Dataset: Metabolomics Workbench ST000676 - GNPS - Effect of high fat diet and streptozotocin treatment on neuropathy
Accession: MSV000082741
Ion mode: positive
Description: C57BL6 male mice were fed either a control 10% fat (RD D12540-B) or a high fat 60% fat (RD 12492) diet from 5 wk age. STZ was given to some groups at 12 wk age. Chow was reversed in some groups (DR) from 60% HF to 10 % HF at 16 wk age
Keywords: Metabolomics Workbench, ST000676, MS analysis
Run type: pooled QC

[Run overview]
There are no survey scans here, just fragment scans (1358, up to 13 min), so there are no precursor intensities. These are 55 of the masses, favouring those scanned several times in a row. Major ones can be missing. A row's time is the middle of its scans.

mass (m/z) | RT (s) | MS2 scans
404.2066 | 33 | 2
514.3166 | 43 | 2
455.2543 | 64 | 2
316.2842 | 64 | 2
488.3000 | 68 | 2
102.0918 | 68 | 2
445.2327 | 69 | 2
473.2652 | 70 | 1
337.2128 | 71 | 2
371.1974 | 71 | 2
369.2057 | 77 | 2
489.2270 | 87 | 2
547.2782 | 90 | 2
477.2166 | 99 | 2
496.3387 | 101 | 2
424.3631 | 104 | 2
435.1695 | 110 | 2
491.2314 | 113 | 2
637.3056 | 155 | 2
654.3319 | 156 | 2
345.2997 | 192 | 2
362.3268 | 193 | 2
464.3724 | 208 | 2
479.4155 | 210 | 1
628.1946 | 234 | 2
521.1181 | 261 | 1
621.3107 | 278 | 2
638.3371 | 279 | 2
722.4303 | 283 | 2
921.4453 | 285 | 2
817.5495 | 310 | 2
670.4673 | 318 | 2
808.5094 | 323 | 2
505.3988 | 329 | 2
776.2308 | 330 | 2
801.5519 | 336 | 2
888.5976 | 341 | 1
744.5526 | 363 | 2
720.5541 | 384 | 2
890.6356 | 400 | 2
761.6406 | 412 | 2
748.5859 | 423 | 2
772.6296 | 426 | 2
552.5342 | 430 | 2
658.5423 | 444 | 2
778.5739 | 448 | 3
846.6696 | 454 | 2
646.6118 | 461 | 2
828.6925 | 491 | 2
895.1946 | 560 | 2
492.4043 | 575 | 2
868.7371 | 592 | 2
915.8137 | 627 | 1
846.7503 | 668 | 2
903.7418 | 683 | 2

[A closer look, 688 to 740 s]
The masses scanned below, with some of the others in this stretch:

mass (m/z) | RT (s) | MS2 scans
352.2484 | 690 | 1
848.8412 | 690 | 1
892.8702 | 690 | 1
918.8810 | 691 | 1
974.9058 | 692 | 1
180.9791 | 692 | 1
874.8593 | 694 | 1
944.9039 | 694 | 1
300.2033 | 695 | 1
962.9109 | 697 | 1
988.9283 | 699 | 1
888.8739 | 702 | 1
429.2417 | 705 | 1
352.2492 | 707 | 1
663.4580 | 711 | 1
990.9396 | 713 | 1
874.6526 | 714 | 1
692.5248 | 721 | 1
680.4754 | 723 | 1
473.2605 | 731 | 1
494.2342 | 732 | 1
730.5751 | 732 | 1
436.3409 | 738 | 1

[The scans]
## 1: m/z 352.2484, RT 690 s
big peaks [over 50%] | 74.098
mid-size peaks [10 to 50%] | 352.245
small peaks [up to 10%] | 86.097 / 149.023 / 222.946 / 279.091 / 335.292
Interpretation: The ion is C20H34NO4+. This scan alone may not settle the call.

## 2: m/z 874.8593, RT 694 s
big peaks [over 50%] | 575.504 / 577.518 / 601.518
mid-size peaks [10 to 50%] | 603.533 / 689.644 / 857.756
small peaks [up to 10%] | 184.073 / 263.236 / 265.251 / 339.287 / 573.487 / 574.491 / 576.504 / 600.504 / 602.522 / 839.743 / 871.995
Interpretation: Tentative composition C57H112NO4+. Another ion of the same compound would help confirm this.

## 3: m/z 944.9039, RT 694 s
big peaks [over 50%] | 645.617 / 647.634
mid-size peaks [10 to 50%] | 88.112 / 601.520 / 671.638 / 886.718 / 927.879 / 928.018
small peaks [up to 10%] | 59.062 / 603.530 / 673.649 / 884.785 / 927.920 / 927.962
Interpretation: Mass differences fit NH3 to 927.879. Tentative composition C61H118NO5+.

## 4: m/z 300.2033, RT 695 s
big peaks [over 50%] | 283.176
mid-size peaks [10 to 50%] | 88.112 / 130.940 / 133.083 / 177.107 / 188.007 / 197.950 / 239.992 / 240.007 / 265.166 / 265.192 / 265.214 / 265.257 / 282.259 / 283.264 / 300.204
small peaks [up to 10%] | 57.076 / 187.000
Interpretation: Mass differences fit H2O + NH3 to 265.166. [M+NH4]+ of C12H26O7; best candidate, uncertain: Hexaethylene glycol, OCCOCCOCCOCCOCCOCCO.

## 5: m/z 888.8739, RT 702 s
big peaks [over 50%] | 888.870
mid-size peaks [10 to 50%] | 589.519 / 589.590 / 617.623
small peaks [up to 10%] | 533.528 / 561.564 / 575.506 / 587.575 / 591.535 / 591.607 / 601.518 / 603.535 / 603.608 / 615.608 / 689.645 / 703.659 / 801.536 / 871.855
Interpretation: No formula scored well. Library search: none. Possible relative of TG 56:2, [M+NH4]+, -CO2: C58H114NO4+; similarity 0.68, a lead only.

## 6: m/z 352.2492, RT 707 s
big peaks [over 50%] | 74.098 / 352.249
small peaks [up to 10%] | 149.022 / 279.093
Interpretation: The ion is C20H34NO4+. This scan alone may not settle the call.

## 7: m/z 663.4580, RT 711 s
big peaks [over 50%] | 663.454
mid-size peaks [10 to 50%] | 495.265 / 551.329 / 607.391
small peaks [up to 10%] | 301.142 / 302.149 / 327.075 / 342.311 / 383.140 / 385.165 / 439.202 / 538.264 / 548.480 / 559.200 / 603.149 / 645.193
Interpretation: Likely Tris(2,4-di-tert-butylphenyl)phosphate, CC(C)(C)c1ccc(OP(=O)(Oc2ccc(C(C)(C)C)cc2C(C)(C)C)Oc2ccc(C(C)(C)C)cc2C(C)(C)C)c(C(C)(C)C)c1 or a close isomer (C42H63O4P, [M+H]+). Estimated probability 0.74. Class: Organic phosphoric acids and derivatives.
Possible structures for C42H63O4P [M+H]+ (probability): Tris(2,4-di-tert-butylphenyl)phosphate, CC(C)(C)c1ccc(OP(=O)(Oc2ccc(C(C)(C)C)cc2C(C)(C)C)Oc2ccc(C(C)(C)C)cc2C(C)(C)C)c(C(C)(C)C)c1, p=0.39; tris(3,5-ditert-butylphenyl) phosphate, CC(C)(C)c1cc(OP(=O)(Oc2cc(C(C)(C)C)cc(C(C)(C)C)c2)Oc2cc(C(C)(C)C)cc(C(C)(C)C)c2)cc(C(C)(C)C)c1, p=0.04; not listed, p=0.57

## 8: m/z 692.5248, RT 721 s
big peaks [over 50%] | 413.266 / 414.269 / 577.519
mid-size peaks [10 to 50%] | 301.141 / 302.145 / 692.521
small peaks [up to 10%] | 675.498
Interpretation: Tentative composition C37H75NO8P+. Estimated probability 0.82. Class: Glycerophospholipids.

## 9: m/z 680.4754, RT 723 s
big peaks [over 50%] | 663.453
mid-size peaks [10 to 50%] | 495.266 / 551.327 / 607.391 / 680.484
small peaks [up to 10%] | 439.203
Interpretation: Likely Tris(2,4-di-tert-butylphenyl)phosphate, CC(C)(C)c1ccc(OP(=O)(Oc2ccc(C(C)(C)C)cc2C(C)(C)C)Oc2ccc(C(C)(C)C)cc2C(C)(C)C)c(C(C)(C)C)c1 or a close isomer (C42H63O4P, [M+NH4]+). Estimated probability 0.78. Class: Organic phosphoric acids and derivatives.
Possible structures for C42H63O4P [M+NH4]+ (probability): Tris(2,4-di-tert-butylphenyl)phosphate, CC(C)(C)c1ccc(OP(=O)(Oc2ccc(C(C)(C)C)cc2C(C)(C)C)Oc2ccc(C(C)(C)C)cc2C(C)(C)C)c(C(C)(C)C)c1, p=0.36; tris(3,5-ditert-butylphenyl) phosphate, CC(C)(C)c1cc(OP(=O)(Oc2cc(C(C)(C)C)cc(C(C)(C)C)c2)Oc2cc(C(C)(C)C)cc(C(C)(C)C)c2)cc(C(C)(C)C)c1, p=0.04; not listed, p=0.60

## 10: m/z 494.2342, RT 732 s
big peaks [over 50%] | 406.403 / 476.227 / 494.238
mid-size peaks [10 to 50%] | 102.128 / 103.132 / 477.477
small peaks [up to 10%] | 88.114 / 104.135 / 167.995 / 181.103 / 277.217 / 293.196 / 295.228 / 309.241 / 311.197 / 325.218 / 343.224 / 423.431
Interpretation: Mass differences fit H2O to 476.227. Low-mass fragments fit 102.128 C6H16N+. No formula scored well. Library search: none.

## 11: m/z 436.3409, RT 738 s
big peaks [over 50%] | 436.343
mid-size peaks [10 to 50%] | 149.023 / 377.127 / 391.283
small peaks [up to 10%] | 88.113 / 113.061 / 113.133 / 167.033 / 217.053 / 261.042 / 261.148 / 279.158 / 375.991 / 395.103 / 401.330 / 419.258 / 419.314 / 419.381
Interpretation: Mass differences fit NH3 to 419.314, C2H7N to 391.283. Likely formula C26H42O4 ([M+NH4]+, ion C26H46NO4+). Estimated probability 0.88. Class: Benzene and substituted derivatives. This scan alone may not settle the call.

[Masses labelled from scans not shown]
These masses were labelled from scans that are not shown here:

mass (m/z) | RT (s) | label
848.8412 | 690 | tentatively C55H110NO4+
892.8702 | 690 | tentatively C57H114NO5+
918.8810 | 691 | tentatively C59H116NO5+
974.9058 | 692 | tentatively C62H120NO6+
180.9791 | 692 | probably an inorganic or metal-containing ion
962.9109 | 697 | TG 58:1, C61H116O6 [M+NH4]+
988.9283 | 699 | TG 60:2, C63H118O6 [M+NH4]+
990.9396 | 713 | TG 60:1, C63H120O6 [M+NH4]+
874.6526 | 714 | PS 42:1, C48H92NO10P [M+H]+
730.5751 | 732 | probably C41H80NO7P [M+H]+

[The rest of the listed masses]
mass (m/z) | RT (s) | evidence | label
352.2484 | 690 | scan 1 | probably C20H34NO4+
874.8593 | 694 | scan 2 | tentatively C57H112NO4+
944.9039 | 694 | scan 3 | tentatively C61H118NO5+
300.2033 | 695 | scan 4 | tentatively Hexaethylene glycol, C12H26O7 [M+NH4]+, usually a lab contaminant
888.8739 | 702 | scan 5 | no label
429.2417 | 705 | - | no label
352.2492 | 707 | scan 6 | probably C20H34NO4+
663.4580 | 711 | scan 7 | likely Tris(2,4-di-tert-butylphenyl)phosphate or an isomer, C42H63O4P [M+H]+, usually a lab contaminant
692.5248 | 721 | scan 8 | tentatively C37H75NO8P+
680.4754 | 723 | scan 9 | likely Tris(2,4-di-tert-butylphenyl)phosphate or an isomer, C42H63O4P [M+NH4]+, usually a lab contaminant
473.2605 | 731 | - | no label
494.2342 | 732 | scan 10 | no label
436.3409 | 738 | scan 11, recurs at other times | probably C26H42O4 [M+NH4]+ (perhaps background, or a peak's tail)